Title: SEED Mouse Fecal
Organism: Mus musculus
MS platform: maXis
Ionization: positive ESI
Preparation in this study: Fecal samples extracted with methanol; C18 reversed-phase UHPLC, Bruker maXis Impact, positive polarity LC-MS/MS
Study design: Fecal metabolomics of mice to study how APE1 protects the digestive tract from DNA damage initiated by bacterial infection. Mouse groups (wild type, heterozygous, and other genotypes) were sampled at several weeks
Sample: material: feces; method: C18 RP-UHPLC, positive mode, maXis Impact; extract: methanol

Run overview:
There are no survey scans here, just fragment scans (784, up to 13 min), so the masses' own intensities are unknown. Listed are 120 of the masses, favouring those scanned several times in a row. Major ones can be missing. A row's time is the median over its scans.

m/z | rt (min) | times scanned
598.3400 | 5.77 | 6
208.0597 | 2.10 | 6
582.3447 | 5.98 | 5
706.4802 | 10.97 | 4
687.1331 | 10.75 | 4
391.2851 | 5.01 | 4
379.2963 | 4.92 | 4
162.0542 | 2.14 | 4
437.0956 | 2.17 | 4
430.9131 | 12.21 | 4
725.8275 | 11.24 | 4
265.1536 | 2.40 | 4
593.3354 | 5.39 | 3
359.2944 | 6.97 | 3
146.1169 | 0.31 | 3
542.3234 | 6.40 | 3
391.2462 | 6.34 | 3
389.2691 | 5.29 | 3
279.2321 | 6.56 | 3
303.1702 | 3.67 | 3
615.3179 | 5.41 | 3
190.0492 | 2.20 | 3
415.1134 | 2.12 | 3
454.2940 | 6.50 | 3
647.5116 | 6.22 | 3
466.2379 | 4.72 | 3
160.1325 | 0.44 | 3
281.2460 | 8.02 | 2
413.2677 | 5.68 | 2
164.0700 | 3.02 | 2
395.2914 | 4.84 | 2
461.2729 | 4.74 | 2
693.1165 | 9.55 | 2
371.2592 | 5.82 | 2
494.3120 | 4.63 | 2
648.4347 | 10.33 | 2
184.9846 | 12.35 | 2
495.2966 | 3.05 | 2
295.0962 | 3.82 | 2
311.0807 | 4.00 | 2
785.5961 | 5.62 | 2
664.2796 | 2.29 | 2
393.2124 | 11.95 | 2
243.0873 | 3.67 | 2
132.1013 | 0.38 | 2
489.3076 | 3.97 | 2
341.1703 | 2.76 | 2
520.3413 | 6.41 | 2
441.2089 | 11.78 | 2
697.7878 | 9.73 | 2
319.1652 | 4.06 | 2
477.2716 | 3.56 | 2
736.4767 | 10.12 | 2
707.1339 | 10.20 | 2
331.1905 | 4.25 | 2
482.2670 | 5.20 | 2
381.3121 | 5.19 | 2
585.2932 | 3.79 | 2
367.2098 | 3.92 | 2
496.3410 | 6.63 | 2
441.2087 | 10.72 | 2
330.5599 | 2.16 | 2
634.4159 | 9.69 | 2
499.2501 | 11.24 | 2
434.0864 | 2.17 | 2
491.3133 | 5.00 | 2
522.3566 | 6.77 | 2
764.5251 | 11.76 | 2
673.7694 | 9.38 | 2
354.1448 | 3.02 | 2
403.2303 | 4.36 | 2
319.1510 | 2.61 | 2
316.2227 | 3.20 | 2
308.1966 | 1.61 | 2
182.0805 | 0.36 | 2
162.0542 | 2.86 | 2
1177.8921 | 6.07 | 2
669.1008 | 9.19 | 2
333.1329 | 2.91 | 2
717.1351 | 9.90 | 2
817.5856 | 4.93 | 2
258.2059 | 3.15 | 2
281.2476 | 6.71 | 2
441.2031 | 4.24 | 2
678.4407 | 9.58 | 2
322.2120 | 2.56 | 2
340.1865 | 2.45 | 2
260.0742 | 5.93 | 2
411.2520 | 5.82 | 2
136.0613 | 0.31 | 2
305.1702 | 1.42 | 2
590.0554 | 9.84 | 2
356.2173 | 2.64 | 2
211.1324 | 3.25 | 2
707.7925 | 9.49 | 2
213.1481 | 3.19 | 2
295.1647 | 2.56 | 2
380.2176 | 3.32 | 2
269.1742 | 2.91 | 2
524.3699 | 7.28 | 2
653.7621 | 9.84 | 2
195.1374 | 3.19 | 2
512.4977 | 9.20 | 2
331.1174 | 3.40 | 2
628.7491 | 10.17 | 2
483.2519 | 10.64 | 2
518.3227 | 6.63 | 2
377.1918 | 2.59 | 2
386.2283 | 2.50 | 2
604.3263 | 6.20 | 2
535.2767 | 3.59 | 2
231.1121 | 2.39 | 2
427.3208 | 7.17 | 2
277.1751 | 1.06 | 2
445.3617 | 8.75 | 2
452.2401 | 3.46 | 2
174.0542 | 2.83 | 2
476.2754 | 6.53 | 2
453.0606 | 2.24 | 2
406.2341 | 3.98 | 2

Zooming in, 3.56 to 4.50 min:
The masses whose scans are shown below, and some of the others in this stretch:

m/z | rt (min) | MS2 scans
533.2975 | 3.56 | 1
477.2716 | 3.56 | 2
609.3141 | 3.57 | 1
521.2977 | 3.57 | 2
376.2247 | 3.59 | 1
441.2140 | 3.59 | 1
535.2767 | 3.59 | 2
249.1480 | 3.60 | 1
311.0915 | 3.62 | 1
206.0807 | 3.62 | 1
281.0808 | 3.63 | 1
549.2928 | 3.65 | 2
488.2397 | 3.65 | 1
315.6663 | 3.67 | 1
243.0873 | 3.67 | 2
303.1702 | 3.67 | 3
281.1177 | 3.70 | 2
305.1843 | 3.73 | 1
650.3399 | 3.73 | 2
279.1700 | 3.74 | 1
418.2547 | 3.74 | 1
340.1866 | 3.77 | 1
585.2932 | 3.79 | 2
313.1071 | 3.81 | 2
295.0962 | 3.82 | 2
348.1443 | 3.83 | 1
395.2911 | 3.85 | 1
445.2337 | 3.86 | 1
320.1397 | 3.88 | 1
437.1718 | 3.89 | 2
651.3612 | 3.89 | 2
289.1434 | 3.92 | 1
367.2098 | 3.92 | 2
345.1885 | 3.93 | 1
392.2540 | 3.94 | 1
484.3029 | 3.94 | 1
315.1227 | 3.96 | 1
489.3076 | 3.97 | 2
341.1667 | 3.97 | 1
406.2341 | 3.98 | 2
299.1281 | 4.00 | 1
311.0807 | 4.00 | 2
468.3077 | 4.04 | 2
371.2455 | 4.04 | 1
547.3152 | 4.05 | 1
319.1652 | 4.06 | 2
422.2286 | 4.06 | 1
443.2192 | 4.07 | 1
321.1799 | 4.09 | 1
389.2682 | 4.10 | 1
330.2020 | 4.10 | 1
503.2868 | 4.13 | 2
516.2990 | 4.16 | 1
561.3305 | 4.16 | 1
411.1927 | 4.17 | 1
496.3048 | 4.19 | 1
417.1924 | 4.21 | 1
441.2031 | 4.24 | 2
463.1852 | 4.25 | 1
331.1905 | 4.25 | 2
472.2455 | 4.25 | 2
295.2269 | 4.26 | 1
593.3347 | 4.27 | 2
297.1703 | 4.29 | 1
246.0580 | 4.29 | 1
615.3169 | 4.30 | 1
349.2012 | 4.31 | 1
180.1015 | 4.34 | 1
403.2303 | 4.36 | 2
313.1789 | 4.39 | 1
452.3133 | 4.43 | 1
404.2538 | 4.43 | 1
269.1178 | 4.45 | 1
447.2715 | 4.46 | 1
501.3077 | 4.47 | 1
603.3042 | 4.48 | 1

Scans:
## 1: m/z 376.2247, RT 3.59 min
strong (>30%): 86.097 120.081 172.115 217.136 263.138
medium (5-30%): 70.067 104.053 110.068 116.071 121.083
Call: Tentative composition C17H34N3O4S+. This scan alone may not settle the call.
Peaks:
m/z 217.136 C10H21N2OS+
m/z 172.115 C9H18NS+
m/z 120.081 C8H10N+
m/z 116.071 C5H10NO2+
m/z 104.053 C4H10NS+
m/z 86.097 C5H12N+

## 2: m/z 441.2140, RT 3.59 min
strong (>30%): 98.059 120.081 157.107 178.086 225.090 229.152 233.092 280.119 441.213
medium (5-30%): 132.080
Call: By mass alone: 120.081 C8H10N+. Possible markers: 120.081 (phenylalanine immonium). Ranked ion formulas (unconfirmed): C23H29N4O5+ 0.39. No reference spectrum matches.

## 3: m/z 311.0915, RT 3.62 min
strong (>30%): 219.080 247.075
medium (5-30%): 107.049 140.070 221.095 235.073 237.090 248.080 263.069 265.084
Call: Likely formula C18H14O5 ([M+H]+, ion C18H15O5+).
Peaks:
m/z 265.084 C17H13O3+
m/z 263.069 C17H11O3+
m/z 247.075 C17H11O2+
m/z 237.090 C16H13O2+
m/z 235.073 C16H11O2+
m/z 221.095 C16H13O+
m/z 219.080 C16H11O+
m/z 107.049 C7H7O+

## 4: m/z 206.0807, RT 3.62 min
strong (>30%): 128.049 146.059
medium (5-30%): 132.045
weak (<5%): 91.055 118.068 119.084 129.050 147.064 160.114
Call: Likely formula C11H11NO3 ([M+H]+, ion C11H12NO3+).
Peaks:
m/z 146.059 C9H8NO+
m/z 132.045 C8H6NO+
m/z 128.049 C9H6N+
m/z 91.055 C7H7+

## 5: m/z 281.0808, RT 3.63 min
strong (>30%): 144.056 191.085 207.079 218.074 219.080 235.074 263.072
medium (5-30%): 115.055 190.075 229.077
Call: Mass differences fit CH2O2 to 235.074, C2H2O3 to 207.079. Formula: undetermined. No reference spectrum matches. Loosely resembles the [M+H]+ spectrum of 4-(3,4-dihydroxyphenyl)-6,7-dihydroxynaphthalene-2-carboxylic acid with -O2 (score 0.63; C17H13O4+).

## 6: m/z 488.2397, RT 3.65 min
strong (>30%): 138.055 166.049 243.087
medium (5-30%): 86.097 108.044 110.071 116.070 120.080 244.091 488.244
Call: By mass alone: 116.070 C5H10NO2+, 86.097 C5H12N+. Possible markers: 86.097 (leucine or isoleucine immonium). Ranked ion formulas (unconfirmed): C25H34N3O7+ 0.08. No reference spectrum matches.

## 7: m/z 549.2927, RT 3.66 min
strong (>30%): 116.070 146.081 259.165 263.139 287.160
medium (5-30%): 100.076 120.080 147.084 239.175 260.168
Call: Tentative composition C27H41N4O8+.
Peaks:
m/z 287.160 C13H23N2O5+
m/z 263.139 C14H19N2O3+
m/z 259.165 C12H23N2O4+
m/z 239.175 C13H23N2O2+
m/z 146.081 C6H12NO3+
m/z 120.080 C8H10N+
m/z 116.070 C5H10NO2+
m/z 100.076 C5H10NO+

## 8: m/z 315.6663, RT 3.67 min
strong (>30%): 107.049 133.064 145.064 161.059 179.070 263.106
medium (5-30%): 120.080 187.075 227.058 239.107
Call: Formula: undetermined. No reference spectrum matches.

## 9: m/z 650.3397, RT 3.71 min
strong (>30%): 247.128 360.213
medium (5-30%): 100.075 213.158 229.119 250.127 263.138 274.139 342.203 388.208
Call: Likely formula C31H47N5O10 ([M+H]+, ion C31H48N5O10+).
Peaks:
m/z 274.139 C11H20N3O5+
m/z 263.138 C14H19N2O3+
m/z 247.128 C10H19N2O5+
m/z 229.119 C10H17N2O4+
m/z 213.158 C11H21N2O2+
m/z 100.075 C5H10NO+

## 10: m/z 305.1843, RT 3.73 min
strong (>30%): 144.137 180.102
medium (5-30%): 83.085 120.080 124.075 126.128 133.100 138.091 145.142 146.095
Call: Tentative composition C17H25N2O3+. This scan alone may not settle the call.
Peaks:
m/z 180.102 C10H14NO2+
m/z 146.095 C10H12N+
m/z 144.137 C8H18NO+
m/z 138.091 C8H12NO+
m/z 133.100 C10H13+
m/z 126.128 C8H16N+
m/z 124.075 C7H10NO+
m/z 120.080 C8H10N+
m/z 83.085 C6H11+

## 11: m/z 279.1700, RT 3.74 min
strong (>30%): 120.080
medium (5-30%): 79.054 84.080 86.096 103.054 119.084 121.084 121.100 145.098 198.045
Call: [M+H]+ of C15H22N2O3; a weak lead is 2-[[(2S)-2-amino-3-phenylpropanoyl]amino]hexanoic acid, CCCCC(NC(=O)C(N)Cc1ccccc1)C(=O)O or something close to it.
Peaks:
m/z 145.098 C6H13N2O2+
m/z 121.100 C9H13+
m/z 120.080 C8H10N+
m/z 119.084 C9H11+
m/z 103.054 C8H7+
m/z 86.096 C5H12N+
m/z 84.080 C5H10N+
m/z 79.054 C6H7+

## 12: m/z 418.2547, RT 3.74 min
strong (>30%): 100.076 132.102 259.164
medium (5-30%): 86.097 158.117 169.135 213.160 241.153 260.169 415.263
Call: Tentative composition C19H36N3O7+.
Peaks:
m/z 259.164 C12H23N2O4+
m/z 241.153 C12H21N2O3+
m/z 213.160 C11H21N2O2+
m/z 169.135 C9H17N2O+
m/z 158.117 C8H16NO2+
m/z 132.102 C6H14NO2+
m/z 100.076 C5H10NO+
m/z 86.097 C5H12N+

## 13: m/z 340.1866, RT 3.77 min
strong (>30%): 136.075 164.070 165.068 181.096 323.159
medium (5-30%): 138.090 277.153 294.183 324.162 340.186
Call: Tentative composition C16H26N3O5+. This scan alone may not settle the call.
Peaks:
m/z 340.186 precursor
m/z 323.159 C16H23N2O5+
m/z 294.183 C15H24N3O3+
m/z 277.153 C15H21N2O3+
m/z 181.096 C9H13N2O2+
m/z 165.068 C13H9+
m/z 164.070 C9H10NO2+
m/z 138.090 C8H12NO+
m/z 136.075 C8H10NO+

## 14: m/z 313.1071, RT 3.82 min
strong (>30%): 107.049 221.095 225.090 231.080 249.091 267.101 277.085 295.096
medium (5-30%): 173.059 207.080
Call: Likely formula C18H16O5 ([M+H]+, ion C18H17O5+).
Peaks:
m/z 295.096 C18H15O4+
m/z 277.085 C18H13O3+
m/z 267.101 C17H15O3+
m/z 249.091 C17H13O2+
m/z 231.080 C17H11O+
m/z 225.090 C15H13O2+
m/z 221.095 C16H13O+
m/z 207.080 C15H11O+
m/z 173.059 C11H9O2+
m/z 107.049 C7H7O+

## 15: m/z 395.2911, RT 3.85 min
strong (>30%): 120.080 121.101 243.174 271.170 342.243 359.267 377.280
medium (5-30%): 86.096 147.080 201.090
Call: Likely formula C22H38N2O4 ([M+H]+, ion C22H39N2O4+).
Peaks:
m/z 377.280 C22H37N2O3+
m/z 359.267 C22H35N2O2+
m/z 342.243 C22H32NO2+
m/z 201.090 C13H13O2+
m/z 147.080 C10H11O+
m/z 121.101 C9H13+
m/z 120.080 C8H10N+
m/z 86.096 C5H12N+
Candidates for C22H38N2O4 [M+H]+, with the chance of each:
CCCCCC(O)C=CC1C(O)CC(=O)C1CC=CCC(=O)NCCCCN (in silico) (0.10)
not listed (0.90)

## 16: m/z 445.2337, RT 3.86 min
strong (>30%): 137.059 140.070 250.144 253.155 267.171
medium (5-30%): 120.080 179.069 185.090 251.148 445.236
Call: [M+H]+ of C24H32N2O6; a weak lead is JBIR-94, COc1cc(CCC(=O)NCCCCNC(=O)CCc2ccc(O)c(OC)c2)ccc1O or something close to it.
Peaks:
m/z 445.236 precursor
m/z 267.171 C14H23N2O3+
m/z 253.155 C13H21N2O3+
m/z 250.144 C14H20NO3+
m/z 185.090 C8H13N2O3+
m/z 179.069 C10H11O3+
m/z 140.070 C7H10NO2+
m/z 137.059 C8H9O2+
m/z 120.080 C8H10N+
Candidates for C24H32N2O6 [M+H]+, with the chance of each:
JBIR-94, COc1cc(CCC(=O)NCCCCNC(=O)CCc2ccc(O)c(OC)c2)ccc1O (0.40)
not listed (0.60)

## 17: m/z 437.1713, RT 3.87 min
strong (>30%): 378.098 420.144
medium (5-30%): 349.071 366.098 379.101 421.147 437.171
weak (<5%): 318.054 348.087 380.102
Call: Mass differences fit NH3 to 420.144, C3H9N to 378.098. Ranked ion formulas (unconfirmed): C24H25N2O6+ 0.70; C16H29N4O8S+ 0.14. Assuming C24H25N2O6+: assigned ions: 420.144 C24H22NO6+, 378.098 C21H16NO6+, 366.098 C20H16NO6+, 349.071 C20H13O6+, 348.087 C20H14NO5+. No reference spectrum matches.

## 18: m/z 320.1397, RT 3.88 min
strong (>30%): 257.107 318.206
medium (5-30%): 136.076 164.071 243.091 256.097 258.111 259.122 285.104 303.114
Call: Likely formula C19H17N3O2 ([M+H]+, ion C19H18N3O2+). This scan alone may not settle the call.
Peaks:
m/z 303.114 C19H15N2O2+
m/z 285.104 C19H13N2O+
m/z 259.122 C18H15N2+
m/z 257.107 C18H13N2+
m/z 243.091 C17H11N2+
m/z 164.071 C9H10NO2+
m/z 136.076 C8H10NO+
Candidates for C19H17N3O2 [M+H]+, with the chance of each:
2-amino-3-[2-(1H-indol-3-yl)-1H-indol-3-yl]propanoic acid, NC(Cc1c(-c2c[nH]c3ccccc23)[nH]c2ccccc12)C(=O)O (0.14)
not listed (0.86)

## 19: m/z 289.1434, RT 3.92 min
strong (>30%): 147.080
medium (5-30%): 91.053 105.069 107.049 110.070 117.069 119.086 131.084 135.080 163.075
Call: Likely formula C17H20O4 ([M+H]+, ion C17H21O4+).
Peaks:
m/z 163.075 C10H11O2+
m/z 147.080 C10H11O+
m/z 135.080 C9H11O+
m/z 131.084 C10H11+
m/z 119.086 C9H11+
m/z 117.069 C9H9+
m/z 107.049 C7H7O+
m/z 105.069 C8H9+
m/z 91.053 C7H7+

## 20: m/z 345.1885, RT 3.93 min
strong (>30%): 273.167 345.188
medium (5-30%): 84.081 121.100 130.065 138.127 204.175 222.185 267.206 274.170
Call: [M+Na]+ of C15H30O7; a weak lead is CCCCOCCOCCOCCOCCOCCC(=O)O or something close to it. This scan alone may not settle the call.
Peaks:
m/z 345.188 precursor
m/z 121.100 C9H13+
Candidates for C15H30O7 [M+Na]+, with the chance of each:
CCCCOCCOCCOCCOCCOCCC(=O)O (0.33)
not listed (0.67)

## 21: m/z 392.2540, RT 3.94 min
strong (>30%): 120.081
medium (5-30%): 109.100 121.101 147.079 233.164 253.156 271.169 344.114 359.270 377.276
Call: Likely formula C21H33N3O4 ([M+H]+, ion C21H34N3O4+). This scan alone may not settle the call.
Peaks:
m/z 271.169 C18H23O2+
m/z 233.164 C14H21N2O+
m/z 147.079 C10H11O+
m/z 121.101 C9H13+
m/z 120.081 C8H10N+
m/z 109.100 C8H13+
Candidates for C21H33N3O4 [M+H]+, with the chance of each:
Leu-Phe-Leu, CC(C)CC(N)C(=O)NC(Cc1ccccc1)C(=O)NC(CC(C)C)C(=O)O (0.09)
Leu-Leu-Phe, CC(C)CC(N)C(=O)NC(CC(C)C)C(=O)NC(Cc1ccccc1)C(=O)O (0.05)
Leu-Phe-Ile, CCC(C)C(NC(=O)C(Cc1ccccc1)NC(=O)C(N)CC(C)C)C(=O)O (0.03)
not listed (0.83)

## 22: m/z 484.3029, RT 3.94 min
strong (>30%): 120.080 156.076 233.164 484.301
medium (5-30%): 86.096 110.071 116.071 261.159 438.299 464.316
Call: Mass differences fit CH2O2 to 438.299. By mass alone: 116.071 C5H10NO2+, 86.096 C5H12N+. Possible markers: 86.096 (leucine or isoleucine immonium). Ranked ion formulas (unconfirmed): C24H42N3O7+ 0.37. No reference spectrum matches.

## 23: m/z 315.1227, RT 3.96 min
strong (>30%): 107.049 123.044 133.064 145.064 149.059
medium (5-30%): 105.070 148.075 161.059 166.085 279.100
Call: Likely formula C18H18O5 ([M+H]+, ion C18H19O5+). Likely class: Furanoid lignans.
Peaks:
m/z 279.100 C18H15O3+
m/z 161.059 C10H9O2+
m/z 149.059 C9H9O2+
m/z 145.064 C10H9O+
m/z 133.064 C9H9O+
m/z 123.044 C7H7O2+
m/z 107.049 C7H7O+
m/z 105.070 C8H9+
Candidates for C18H18O5 [M+H]+, with the chance of each:
5-Hydroxyenterolactone, O=C1OCC(Cc2cccc(O)c2)C1Cc1cc(O)cc(O)c1 (0.21)
4'-Hydroxyenterolactone, O=C1OCC(Cc2ccc(O)c(O)c2)C1Cc1cccc(O)c1 (0.10)
4-Hydroxyenterolactone, O=C1OCC(Cc2cccc(O)c2)C1Cc1ccc(O)c(O)c1 (0.08)
2-Hydroxyenterolactone, O=C1OCC(Cc2cccc(O)c2)C1Cc1cccc(O)c1O (0.04)
6-Hydroxyenterolactone, O=C1OCC(Cc2cccc(O)c2)C1Cc1cc(O)ccc1O (0.04)
not listed (0.53)

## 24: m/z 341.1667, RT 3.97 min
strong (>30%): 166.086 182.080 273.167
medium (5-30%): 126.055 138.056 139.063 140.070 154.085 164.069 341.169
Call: Formula: undetermined. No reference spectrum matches.

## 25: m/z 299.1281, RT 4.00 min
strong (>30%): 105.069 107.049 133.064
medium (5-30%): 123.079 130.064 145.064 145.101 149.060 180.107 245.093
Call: Likely Enterolactone, O=C1OCC(Cc2cccc(O)c2)C1Cc1cccc(O)c1 (C18H18O4, [M+H]+).
Peaks:
m/z 245.093 C18H13O+
m/z 149.060 C9H9O2+
m/z 145.101 C11H13+
m/z 145.064 C10H9O+
m/z 133.064 C9H9O+
m/z 123.079 C8H11O+
m/z 107.049 C7H7O+ from *Cc1cccc(O)c1
m/z 105.069 C8H9+
Candidates for C18H18O4 [M+H]+, with the chance of each:
Enterolactone, O=C1OCC(Cc2cccc(O)c2)C1Cc1cccc(O)c1 (0.82)
not listed (0.18)

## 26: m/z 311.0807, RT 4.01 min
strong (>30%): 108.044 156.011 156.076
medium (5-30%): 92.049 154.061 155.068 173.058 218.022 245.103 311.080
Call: Likely Sulfadimethoxine, COc1cc(NS(=O)(=O)c2ccc(N)cc2)nc(OC)n1 (C12H14N4O4S, [M+H]+).
Peaks:
m/z 311.080 precursor
m/z 245.103 C12H13N4O2+
m/z 218.022 C6H8N3O4S+ from *S(=O)(=O)Nc1cc(OC)nc(OC)n1
m/z 156.076 C6H10N3O2+ from *Nc1cc(OC)nc(OC)n1
m/z 156.011 C6H6NO2S+ from *S(=O)(=O)c1ccc(N)cc1
m/z 154.061 C6H8N3O2+ from *Nc1cc(OC)nc(OC)n1
m/z 108.044 C6H6NO+
m/z 92.049 C6H6N+ from *c1ccc(N)cc1
Candidates for C12H14N4O4S [M+H]+, with the chance of each:
Sulfadimethoxine, COc1cc(NS(=O)(=O)c2ccc(N)cc2)nc(OC)n1 (0.79)
sulphamoprine, COc1cc(OC)nc(NS(=O)(=O)c2ccc(N)cc2)n1 (0.09)
Sulfadoxine, COc1ncnc(NS(=O)(=O)c2ccc(N)cc2)c1OC (0.05)
not listed (0.07)

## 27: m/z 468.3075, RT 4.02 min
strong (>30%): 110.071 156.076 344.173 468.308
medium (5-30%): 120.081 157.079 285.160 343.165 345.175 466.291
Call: Tentative composition C24H42N3O6+. This scan alone may not settle the call.

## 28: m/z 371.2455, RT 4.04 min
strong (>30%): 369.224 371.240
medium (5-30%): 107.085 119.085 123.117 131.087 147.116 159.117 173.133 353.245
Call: By mass alone: 159.117 C12H15+, 123.117 C9H15+. Formula: undetermined. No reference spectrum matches.

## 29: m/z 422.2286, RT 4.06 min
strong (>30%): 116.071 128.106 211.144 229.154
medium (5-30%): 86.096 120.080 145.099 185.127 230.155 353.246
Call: Likely formula C21H31N3O6 ([M+H]+, ion C21H32N3O6+). Likely class: Carboxylic acids and derivatives.
Peaks:
m/z 229.154 C11H21N2O3+
m/z 211.144 C11H19N2O2+
m/z 185.127 C9H17N2O2+
m/z 145.099 C11H13+
m/z 128.106 C7H14NO+
m/z 120.080 C8H10N+
m/z 116.071 C5H10NO2+
m/z 86.096 C5H12N+

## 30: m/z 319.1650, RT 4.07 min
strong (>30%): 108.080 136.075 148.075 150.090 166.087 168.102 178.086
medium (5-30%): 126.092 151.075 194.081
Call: Likely formula C17H22N2O4 ([M+H]+, ion C17H23N2O4+). This scan alone may not settle the call.
Peaks:
m/z 194.081 C10H12NO3+
m/z 178.086 C10H12NO2+
m/z 168.102 C9H14NO2+
m/z 166.087 C9H12NO2+
m/z 151.075 C9H11O2+
m/z 150.090 C9H12NO+
m/z 148.075 C9H10NO+
m/z 136.075 C8H10NO+
m/z 126.092 C7H12NO+
m/z 108.080 C7H10N+

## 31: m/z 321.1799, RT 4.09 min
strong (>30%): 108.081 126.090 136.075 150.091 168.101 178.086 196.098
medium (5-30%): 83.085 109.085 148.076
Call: Likely formula C17H24N2O4 ([M+H]+, ion C17H25N2O4+).
Peaks:
m/z 196.098 C10H14NO3+
m/z 178.086 C10H12NO2+
m/z 168.101 C9H14NO2+
m/z 150.091 C9H12NO+
m/z 148.076 C9H10NO+
m/z 136.075 C8H10NO+
m/z 126.090 C7H12NO+
m/z 108.081 C7H10N+
m/z 83.085 C6H11+

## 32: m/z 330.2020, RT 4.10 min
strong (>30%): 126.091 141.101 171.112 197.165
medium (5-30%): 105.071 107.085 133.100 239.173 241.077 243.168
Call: Composition C15H28N3O5+; not identified further.
Peaks:
m/z 243.168 C12H23N2O3+
m/z 239.173 C13H23N2O2+
m/z 197.165 C11H21N2O+
m/z 171.112 C8H15N2O2+
m/z 141.101 C7H13N2O+
m/z 133.100 C10H13+
m/z 126.091 C7H12NO+
m/z 107.085 C8H11+
m/z 105.071 C8H9+

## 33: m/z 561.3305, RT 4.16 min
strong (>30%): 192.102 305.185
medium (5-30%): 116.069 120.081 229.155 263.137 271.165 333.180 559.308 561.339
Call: Tentative composition C29H45N4O7+.
Peaks:
m/z 333.180 C18H25N2O4+
m/z 305.185 C17H25N2O3+
m/z 271.165 C13H23N2O4+
m/z 263.137 C14H19N2O3+
m/z 229.155 C11H21N2O3+
m/z 192.102 C11H14NO2+
m/z 120.081 C8H10N+
m/z 116.069 C5H10NO2+

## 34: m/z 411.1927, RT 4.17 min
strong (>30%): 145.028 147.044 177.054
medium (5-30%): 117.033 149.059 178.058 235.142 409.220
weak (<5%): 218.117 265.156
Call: Likely COc1cc(C=CC(=O)NCCCCNC(=O)C=Cc2ccc(O)cc2)ccc1O (C23H26N2O5, [M+H]+).
Peaks:
m/z 235.142 C13H19N2O2+ from *NCCCCNC(=O)C=Cc1ccc(O)cc1
m/z 177.054 C10H9O3+ feruloyl acylium
m/z 149.059 C9H9O2+
m/z 147.044 C9H7O2+ coumaroyl acylium
m/z 145.028 C9H5O2+
m/z 117.033 C8H5O+
Candidates for C23H26N2O5 [M+H]+, with the chance of each:
COc1cc(C=CC(=O)NCCCCNC(=O)C=Cc2ccc(O)cc2)ccc1O (0.71)
Coumaroyl feruloylputrescine, COc1cc(C=CC(=O)N(CCCCN)C(=O)C=Cc2ccc(O)cc2)ccc1O (0.04)
not listed (0.25)

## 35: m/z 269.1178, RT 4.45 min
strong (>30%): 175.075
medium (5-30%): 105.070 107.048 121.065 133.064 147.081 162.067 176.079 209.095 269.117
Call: Composition C17H17O3+; not identified further.
Peaks:
m/z 269.117 precursor
m/z 209.095 C15H13O+
m/z 175.075 C11H11O2+
m/z 147.081 C10H11O+
m/z 133.064 C9H9O+
m/z 121.065 C8H9O+
m/z 107.048 C7H7O+
m/z 105.070 C8H9+

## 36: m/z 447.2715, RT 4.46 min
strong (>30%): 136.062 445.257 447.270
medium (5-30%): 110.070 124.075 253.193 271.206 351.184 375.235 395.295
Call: Formula: undetermined. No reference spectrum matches.

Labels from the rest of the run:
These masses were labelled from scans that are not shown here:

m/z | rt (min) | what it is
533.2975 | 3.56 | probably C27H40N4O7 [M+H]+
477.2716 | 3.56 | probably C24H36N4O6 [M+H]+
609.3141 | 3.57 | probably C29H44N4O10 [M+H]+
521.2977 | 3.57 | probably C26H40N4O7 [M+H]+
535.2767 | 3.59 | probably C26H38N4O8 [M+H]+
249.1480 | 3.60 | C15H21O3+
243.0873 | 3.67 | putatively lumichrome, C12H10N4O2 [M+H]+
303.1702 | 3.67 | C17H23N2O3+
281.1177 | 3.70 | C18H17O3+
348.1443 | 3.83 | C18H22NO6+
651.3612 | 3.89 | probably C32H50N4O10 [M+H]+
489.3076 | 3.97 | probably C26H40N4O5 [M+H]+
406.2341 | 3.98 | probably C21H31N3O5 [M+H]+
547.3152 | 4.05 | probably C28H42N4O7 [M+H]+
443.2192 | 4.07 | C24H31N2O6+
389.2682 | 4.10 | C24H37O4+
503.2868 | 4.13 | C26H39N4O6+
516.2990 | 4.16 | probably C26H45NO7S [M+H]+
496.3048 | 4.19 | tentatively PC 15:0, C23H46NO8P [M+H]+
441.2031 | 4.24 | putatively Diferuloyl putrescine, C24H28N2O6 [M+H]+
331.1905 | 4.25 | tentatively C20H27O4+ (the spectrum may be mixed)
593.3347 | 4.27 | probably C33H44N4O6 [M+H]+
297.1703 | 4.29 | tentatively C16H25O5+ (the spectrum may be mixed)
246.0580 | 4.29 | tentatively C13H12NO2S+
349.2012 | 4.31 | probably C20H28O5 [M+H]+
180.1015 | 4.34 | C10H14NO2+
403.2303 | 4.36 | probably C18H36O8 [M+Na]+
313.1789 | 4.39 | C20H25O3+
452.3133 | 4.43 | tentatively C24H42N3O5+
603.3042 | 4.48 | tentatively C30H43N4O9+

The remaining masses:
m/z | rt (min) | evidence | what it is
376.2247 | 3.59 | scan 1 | tentatively C17H34N3O4S+
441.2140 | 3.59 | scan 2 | not assigned
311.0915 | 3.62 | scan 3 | probably C18H14O5 [M+H]+
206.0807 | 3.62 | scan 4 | probably C11H11NO3 [M+H]+
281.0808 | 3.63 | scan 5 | not assigned
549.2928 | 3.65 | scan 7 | tentatively C27H41N4O8+
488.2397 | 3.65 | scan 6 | not assigned
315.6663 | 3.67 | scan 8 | not assigned
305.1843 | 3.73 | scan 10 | tentatively C17H25N2O3+
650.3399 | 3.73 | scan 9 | probably C31H47N5O10 [M+H]+
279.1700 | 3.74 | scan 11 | tentatively 2-[[(2S)-2-amino-3-phenylpropanoyl]amino]hexanoic acid or an isomer, C15H22N2O3 [M+H]+
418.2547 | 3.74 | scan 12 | tentatively C19H36N3O7+
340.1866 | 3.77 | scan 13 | tentatively C16H26N3O5+
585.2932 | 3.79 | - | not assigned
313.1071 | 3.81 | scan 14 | probably C18H16O5 [M+H]+
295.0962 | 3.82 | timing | probably [M+H-H2O]+ of the molecule that gives 313.1071 (C18H16O5)
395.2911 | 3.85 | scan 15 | probably C22H38N2O4 [M+H]+
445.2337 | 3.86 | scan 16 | tentatively JBIR-94 or an isomer, C24H32N2O6 [M+H]+
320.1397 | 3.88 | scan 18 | probably C19H17N3O2 [M+H]+
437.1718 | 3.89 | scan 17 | not assigned
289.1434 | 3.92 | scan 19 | probably C17H20O4 [M+H]+
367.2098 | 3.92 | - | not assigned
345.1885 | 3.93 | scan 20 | tentatively CCCCOCCOCCOCCOCCOCCC(=O)O or an isomer, C15H30O7 [M+Na]+, usually a lab contaminant
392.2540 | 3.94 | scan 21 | probably C21H33N3O4 [M+H]+
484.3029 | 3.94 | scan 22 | not assigned
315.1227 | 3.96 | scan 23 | probably C18H18O5 [M+H]+
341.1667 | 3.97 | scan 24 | not assigned
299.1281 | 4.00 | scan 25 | likely Enterolactone, C18H18O4 [M+H]+
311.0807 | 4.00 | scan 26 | likely Sulfadimethoxine, C12H14N4O4S [M+H]+, often an added standard
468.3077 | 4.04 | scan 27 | tentatively C24H42N3O6+
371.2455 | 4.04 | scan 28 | not assigned
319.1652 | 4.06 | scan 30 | probably C17H22N2O4 [M+H]+
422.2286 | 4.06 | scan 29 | probably C21H31N3O6 [M+H]+
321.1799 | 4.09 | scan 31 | probably C17H24N2O4 [M+H]+
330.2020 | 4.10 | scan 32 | C15H28N3O5+
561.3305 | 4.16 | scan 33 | tentatively C29H45N4O7+
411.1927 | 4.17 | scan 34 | likely COc1cc(C=CC(=O)NCCCCNC(=O)C=Cc2ccc(O)cc2)ccc1O, C23H26N2O5 [M+H]+
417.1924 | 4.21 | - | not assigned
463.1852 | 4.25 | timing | probably [M+Na]+ of the molecule that gives 441.2031 (putatively Diferuloyl putrescine)
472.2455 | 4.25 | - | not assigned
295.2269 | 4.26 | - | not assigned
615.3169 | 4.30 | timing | probably [M+Na]+ of the molecule that gives 593.3347 (C33H44N4O6)
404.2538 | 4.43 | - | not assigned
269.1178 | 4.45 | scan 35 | C17H17O3+
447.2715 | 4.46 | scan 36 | not assigned
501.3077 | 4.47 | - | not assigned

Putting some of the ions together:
- At 3.81 min, 2 masses probably come from one molecule, C18H16O5: 313.1071 [M+H]+ and 295.0962 [M+H-H2O]+.
- At 4.24 min, 2 masses probably come from one molecule, putatively Diferuloyl putrescine (C24H28N2O6): 441.2031 [M+H]+ and 463.1852 [M+Na]+.
- At 4.27 min, 2 masses probably come from one molecule, C33H44N4O6: 593.3347 [M+H]+ and 615.3169 [M+Na]+.